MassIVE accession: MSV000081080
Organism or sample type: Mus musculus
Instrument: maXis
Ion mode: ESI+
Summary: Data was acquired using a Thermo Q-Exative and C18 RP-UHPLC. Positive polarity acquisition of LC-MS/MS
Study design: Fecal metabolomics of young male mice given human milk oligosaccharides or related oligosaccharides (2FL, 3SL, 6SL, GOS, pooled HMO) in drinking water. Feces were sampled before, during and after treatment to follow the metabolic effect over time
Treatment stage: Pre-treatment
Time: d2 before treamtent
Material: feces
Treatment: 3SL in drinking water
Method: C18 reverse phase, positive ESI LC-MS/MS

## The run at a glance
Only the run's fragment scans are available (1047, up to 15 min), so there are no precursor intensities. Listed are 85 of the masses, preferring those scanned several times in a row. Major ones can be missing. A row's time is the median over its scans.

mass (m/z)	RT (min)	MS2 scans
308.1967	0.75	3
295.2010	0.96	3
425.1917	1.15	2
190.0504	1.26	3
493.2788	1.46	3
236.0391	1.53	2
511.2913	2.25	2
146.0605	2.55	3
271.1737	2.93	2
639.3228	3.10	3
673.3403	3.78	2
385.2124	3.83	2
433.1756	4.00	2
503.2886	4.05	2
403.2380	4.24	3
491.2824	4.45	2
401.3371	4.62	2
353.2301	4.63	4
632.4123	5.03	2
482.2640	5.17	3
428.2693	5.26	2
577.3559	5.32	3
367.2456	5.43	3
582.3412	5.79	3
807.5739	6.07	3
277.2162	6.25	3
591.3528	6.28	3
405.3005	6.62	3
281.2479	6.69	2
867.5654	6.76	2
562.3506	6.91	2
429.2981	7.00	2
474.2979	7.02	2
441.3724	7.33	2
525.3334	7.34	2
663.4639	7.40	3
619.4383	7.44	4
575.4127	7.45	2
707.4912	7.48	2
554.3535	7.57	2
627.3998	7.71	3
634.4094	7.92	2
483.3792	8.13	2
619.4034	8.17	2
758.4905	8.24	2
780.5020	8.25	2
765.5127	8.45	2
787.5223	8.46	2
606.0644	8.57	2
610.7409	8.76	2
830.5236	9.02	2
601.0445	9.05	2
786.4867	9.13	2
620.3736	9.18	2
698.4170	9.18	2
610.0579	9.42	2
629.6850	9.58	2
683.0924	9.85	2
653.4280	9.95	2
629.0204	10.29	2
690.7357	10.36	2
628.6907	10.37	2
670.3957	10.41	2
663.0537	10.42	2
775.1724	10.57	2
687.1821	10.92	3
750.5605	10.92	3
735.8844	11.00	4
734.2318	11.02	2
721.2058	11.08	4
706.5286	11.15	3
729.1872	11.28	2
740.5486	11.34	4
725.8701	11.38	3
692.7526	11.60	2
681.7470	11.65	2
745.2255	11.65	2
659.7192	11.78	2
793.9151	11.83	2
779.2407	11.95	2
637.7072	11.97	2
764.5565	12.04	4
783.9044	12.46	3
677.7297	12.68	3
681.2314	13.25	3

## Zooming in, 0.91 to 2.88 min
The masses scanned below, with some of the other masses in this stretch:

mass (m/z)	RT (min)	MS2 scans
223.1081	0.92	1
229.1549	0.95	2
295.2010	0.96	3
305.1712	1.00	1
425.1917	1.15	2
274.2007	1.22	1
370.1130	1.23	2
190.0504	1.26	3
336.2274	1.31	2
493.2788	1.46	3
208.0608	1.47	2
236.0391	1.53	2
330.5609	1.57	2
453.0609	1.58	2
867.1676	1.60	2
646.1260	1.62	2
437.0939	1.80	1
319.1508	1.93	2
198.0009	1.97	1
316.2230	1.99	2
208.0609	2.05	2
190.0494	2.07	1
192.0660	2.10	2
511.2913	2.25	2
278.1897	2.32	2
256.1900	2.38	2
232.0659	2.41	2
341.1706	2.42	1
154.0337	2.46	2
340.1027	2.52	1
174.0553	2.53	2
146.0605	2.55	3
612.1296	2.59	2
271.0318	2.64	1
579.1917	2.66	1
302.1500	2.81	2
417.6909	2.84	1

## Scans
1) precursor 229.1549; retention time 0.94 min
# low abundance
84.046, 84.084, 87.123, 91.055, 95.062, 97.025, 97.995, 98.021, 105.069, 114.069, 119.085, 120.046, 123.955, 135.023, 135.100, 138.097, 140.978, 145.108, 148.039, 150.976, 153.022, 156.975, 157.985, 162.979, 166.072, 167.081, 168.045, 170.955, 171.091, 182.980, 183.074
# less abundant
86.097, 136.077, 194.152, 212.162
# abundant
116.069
Likely formula C11H20N2O3 ([M+H]+, ion C11H21N2O3+).

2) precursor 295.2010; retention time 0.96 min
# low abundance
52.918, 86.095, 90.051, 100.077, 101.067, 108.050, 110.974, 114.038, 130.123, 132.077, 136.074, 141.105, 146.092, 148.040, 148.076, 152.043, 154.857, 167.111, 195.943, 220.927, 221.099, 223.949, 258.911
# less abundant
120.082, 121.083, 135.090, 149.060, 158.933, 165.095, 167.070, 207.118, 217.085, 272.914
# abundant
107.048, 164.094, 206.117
Likely formula C16H26N2O3 ([M+H]+, ion C16H27N2O3+). A better scan would help confirm this. Estimated probability 0.74.
Peak formulas, by exact mass: m/z 107.048 C7H7O+; m/z 120.082 C8H10N+; m/z 130.123 C7H16NO+; m/z 148.040 C8H6NO2+; m/z 148.076 C9H10NO+; m/z 149.060 C9H9O2+; m/z 164.094 C9H12N2O+•; m/z 167.070 C9H11O3+; m/z 206.117 C12H16NO2+

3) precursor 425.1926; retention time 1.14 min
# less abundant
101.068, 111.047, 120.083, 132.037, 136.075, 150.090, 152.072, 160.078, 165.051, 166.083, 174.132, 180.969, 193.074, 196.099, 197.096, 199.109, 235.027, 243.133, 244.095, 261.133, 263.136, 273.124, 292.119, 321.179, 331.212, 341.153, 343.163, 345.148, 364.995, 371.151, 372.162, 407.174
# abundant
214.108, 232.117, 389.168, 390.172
Best ion formula, uncertain: C21H25N6O4+. Estimated probability 0.56.
Peak formulas, by exact mass: m/z 136.075 C8H10NO+; m/z 150.090 C9H12NO+; m/z 166.083 C4H12N3O4+; m/z 193.074 C10H11NO3+•; m/z 196.099 C13H12N2+•; m/z 197.096 C14H13O+; m/z 199.109 C9H15N2O3+; m/z 232.117 C11H14N5O+; m/z 243.133 C11H19N2O4+; m/z 244.095 C14H14NO3+; m/z 261.133 C13H17N4O2+; m/z 263.136 C12H17N5O2+•; m/z 273.124 C15H17N2O3+; m/z 292.119 C16H14N5O+
Structure candidates for C21H24N6O4 [M+H]+, most likely first: Cc1ccccc1Nc1nc(N)nc(COC(=O)C(NC(=O)c2ccco2)C(C)C)n1 20%; none of these 80%

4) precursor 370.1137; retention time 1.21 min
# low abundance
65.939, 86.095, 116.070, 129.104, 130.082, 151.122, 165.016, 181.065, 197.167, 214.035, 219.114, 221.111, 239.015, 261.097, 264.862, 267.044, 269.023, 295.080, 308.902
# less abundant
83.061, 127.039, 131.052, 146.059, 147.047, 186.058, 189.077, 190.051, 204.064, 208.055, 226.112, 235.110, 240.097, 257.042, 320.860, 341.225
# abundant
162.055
Best ion formula, uncertain: C16H20NO9+. A better scan would help confirm this. Estimated probability 0.73.
Peak formulas, by exact mass: m/z 116.070 C5H10NO2+; m/z 127.039 C6H7O3+; m/z 146.059 C9H8NO+; m/z 162.055 C9H8NO2+; m/z 181.065 C13H9O+; m/z 189.077 C8H13O5+; m/z 204.064 C11H10NO3+; m/z 214.035 C8H8NO6+; m/z 240.097 C12H16O5+•; m/z 261.097 C11H17O7+; m/z 295.080 C14H15O7+

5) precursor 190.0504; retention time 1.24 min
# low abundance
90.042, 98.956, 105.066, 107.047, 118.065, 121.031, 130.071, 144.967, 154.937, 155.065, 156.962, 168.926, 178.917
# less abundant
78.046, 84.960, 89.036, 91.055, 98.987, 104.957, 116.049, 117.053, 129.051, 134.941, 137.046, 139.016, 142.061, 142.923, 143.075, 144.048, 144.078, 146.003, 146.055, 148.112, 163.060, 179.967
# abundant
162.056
Likely formula C10H7NO3 ([M+H]+, ion C10H8NO3+). Much of the strong signal is not assigned to this ion.

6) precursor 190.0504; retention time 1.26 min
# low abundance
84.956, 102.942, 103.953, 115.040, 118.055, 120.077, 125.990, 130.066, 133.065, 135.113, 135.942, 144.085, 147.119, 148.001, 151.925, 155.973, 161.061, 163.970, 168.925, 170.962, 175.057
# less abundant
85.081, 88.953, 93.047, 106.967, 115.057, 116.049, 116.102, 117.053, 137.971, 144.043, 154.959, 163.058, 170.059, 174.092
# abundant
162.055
Likely formula C10H7NO3 ([M+H]+, ion C10H8NO3+). Estimated probability 0.78.
Peak formulas, by exact mass: m/z 116.049 C8H6N+; m/z 144.043 C9H6NO+; m/z 162.055 C9H8NO2+

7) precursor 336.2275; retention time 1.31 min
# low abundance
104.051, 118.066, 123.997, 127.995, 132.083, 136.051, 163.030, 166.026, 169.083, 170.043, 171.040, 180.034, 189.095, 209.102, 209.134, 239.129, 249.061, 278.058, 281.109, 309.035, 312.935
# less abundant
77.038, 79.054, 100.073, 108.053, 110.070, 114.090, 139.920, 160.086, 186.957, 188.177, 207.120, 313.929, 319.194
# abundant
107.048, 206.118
Likely formula C18H29N3O3 ([M+H]+, ion C18H30N3O3+). A better scan would help confirm this. Estimated probability 0.91.
Peak formulas, by exact mass: m/z 77.038 C6H5+; m/z 79.054 C6H7+; m/z 107.048 C5H5N3+•; m/z 114.090 C6H12NO+; m/z 136.051 C6H6N3O+; m/z 160.086 C9H10N3+; m/z 206.118 C12H16NO2+
Structure candidates for C18H29N3O3 [M+H]+, most likely first: CC(=O)NCCCCNCCCNC(=O)CCc1ccc(O)cc1 (in silico) 20%; none of these 80%

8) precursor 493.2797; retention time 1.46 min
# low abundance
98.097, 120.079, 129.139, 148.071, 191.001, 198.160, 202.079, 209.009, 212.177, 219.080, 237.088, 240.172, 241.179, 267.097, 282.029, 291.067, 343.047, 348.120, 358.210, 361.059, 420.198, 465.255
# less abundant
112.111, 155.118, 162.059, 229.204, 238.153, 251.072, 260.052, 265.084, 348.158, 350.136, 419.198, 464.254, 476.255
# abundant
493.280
Best ion formula, uncertain: C28H37N4O4+. The call may need more than this one scan. Estimated probability 0.69.
Peak formulas, by exact mass: m/z 98.097 C6H12N+; m/z 112.111 C7H14N+; m/z 129.139 C7H17N2+; m/z 148.071 C4H10N3O3+; m/z 155.118 C8H15N2O+; m/z 198.160 C10H20N3O+; m/z 219.080 C16H11O+; m/z 237.088 C11H13N2O4+; m/z 238.153 C12H20N3O2+; m/z 241.179 C14H25O3+; m/z 260.052 C11H8N4O4+•; m/z 348.158 C22H22NO3+; m/z 358.210 C20H28N3O3+; m/z 419.198 C25H27N2O4+; m/z 464.254 C27H34N3O4+; m/z 476.255 C28H34N3O4+; m/z 493.280 C28H37N4O4+ (precursor)
Structure candidates for C28H36N4O4 [M+H]+, most likely first: O=C1C2c3cc(ccc3OC2c2ccc(O)cc2)C2CC(O)=NCCCN1CCCCNCCCN2 26%; O=C1CC2NCCCNCCCCN(CCCN1)C(=O)C=Cc1ccc(O)c(c1)Oc1ccc2cc1 6%; O=C1CC2NCCCNCCCCN(CCCN1)C(=O)C1c3c(cccc32)OC1c1ccc(O)cc1 4%; none of these 64%

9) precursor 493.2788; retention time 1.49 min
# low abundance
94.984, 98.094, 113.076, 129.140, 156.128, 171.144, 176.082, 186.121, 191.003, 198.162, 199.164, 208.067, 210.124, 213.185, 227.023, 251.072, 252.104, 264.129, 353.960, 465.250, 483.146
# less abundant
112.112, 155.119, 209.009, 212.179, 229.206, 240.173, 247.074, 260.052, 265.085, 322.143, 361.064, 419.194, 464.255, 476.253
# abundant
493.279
Best ion formula, uncertain: C28H37N4O4+. The call may need more than this one scan.

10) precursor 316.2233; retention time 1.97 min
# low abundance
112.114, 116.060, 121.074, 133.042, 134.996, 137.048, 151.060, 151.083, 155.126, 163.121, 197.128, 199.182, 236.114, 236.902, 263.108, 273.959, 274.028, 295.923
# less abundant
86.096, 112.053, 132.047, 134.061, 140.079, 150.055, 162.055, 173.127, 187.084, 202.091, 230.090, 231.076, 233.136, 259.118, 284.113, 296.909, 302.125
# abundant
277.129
Best ion formula, uncertain: C15H30N3O4+. The call may need more than this one scan. Much of the strong signal is not assigned to this ion.

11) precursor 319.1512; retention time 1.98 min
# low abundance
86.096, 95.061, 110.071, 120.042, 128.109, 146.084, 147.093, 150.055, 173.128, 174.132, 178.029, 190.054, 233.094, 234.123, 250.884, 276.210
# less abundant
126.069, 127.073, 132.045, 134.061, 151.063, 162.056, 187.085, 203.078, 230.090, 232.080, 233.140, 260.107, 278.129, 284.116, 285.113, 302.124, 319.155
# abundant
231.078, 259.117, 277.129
Likely formula C14H18N6O3 ([M+H]+, ion C14H19N6O3+). A better scan would help confirm this. Estimated probability 0.72.
Peak formulas, by exact mass: m/z 86.096 C5H12N+; m/z 95.061 C5H7N2+; m/z 110.071 C5H8N3+; m/z 132.045 C8H6NO+; m/z 134.061 C8H8NO+; m/z 150.055 C8H8NO2+; m/z 151.063 C8H9NO2+•; m/z 162.056 C9H8NO2+; m/z 230.090 C10H10N6O+•; m/z 233.140 C12H17N4O+; m/z 234.123 C12H16N3O2+; m/z 259.117 C13H15N4O2+; m/z 277.129 C13H17N4O3+; m/z 284.116 C14H14N5O2+; m/z 302.124 C14H16N5O3+; m/z 319.155 C14H19N6O3+ (precursor)

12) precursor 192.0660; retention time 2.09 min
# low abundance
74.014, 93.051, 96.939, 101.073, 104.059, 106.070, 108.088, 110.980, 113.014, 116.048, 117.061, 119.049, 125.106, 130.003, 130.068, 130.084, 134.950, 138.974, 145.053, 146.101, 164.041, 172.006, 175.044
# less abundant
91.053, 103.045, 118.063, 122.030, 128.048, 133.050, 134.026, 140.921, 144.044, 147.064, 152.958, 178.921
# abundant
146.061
Likely formula C10H9NO3 ([M+H]+, ion C10H10NO3+).

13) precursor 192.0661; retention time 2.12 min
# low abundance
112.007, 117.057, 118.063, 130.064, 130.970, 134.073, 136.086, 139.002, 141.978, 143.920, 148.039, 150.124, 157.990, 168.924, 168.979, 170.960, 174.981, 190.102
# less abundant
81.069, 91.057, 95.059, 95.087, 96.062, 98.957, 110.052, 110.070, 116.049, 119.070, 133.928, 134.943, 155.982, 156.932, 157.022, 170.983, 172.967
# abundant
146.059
Likely formula C10H9NO3 ([M+H]+, ion C10H10NO3+). Much of the strong signal is not assigned to this ion.

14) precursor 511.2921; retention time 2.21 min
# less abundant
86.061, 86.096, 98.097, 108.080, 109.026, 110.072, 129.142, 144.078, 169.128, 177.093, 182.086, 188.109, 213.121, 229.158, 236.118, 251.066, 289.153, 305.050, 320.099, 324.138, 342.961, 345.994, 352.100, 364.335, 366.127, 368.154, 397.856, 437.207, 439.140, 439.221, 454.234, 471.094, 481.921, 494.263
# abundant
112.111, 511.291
Mass differences fit NH3 to 494.263. Fragments with one fitting formula: 112.111 C7H14N+, 98.097 C6H12N+, 86.096 C5H12N+, 86.061 C4H8NO+. No confident formula. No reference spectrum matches.

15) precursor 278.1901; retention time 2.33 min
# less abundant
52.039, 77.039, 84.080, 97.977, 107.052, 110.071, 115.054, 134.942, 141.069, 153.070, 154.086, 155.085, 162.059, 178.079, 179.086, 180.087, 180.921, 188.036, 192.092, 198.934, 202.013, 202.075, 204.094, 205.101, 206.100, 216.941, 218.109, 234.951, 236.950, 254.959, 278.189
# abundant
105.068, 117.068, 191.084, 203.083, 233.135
Composition C20H24N+; not identified further.

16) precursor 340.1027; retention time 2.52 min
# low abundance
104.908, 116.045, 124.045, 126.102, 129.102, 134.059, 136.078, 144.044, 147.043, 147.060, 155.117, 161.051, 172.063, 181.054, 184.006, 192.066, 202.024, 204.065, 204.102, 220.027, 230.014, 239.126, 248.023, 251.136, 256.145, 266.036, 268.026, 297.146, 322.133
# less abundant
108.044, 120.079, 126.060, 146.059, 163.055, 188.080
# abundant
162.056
Best ion formula, uncertain: C15H18NO8+. Estimated probability 0.52.
Peak formulas, by exact mass: m/z 108.044 C6H6NO+; m/z 134.059 C8H8NO+; m/z 144.044 C9H6NO+; m/z 146.059 C9H8NO+; m/z 162.056 C9H8NO2+; m/z 163.055 C13H7+; m/z 192.066 C10H10NO3+; m/z 204.065 C11H10NO3+; m/z 204.102 C12H14NO2+

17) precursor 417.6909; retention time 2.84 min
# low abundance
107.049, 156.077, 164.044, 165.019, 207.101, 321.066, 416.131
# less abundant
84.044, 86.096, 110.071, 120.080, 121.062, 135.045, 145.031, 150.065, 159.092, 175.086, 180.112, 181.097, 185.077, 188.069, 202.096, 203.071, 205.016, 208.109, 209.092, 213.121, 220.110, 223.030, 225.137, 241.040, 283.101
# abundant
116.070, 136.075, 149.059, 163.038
Fragments with one fitting formula: 120.080 C8H10N+, 116.070 C5H10NO2+, 86.096 C5H12N+. No confident formula. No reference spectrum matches.

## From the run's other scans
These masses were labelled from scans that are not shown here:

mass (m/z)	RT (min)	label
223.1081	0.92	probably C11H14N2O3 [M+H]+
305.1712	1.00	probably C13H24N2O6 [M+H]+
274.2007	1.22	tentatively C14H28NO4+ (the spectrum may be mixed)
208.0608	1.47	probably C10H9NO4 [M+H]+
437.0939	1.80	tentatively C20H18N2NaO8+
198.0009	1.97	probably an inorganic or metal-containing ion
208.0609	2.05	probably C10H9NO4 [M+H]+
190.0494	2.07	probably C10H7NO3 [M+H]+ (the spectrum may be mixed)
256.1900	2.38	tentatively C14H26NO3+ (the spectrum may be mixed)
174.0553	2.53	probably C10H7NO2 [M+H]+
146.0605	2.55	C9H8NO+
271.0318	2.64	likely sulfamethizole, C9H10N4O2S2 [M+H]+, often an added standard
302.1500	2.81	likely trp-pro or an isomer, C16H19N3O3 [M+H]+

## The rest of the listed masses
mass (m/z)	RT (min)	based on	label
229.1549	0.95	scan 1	probably C11H20N2O3 [M+H]+
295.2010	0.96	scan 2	probably C16H26N2O3 [M+H]+
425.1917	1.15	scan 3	tentatively C21H25N6O4+
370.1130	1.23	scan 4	tentatively C16H20NO9+
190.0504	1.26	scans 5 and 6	probably C10H7NO3 [M+H]+ (the spectrum may be mixed)
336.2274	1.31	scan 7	probably C18H29N3O3 [M+H]+
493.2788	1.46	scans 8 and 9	tentatively C28H37N4O4+
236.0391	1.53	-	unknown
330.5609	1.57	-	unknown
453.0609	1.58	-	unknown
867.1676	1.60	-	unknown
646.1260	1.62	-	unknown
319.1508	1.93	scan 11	probably C14H18N6O3 [M+H]+
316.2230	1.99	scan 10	tentatively C15H30N3O4+ (the spectrum may be mixed)
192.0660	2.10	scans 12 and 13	probably C10H9NO3 [M+H]+
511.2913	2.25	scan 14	unknown
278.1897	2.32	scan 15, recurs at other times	probably C20H24N+ (perhaps background, or a peak's tail)
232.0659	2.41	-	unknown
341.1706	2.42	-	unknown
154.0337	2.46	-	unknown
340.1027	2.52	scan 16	tentatively C15H18NO8+
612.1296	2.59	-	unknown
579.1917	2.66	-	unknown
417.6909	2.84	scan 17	unknown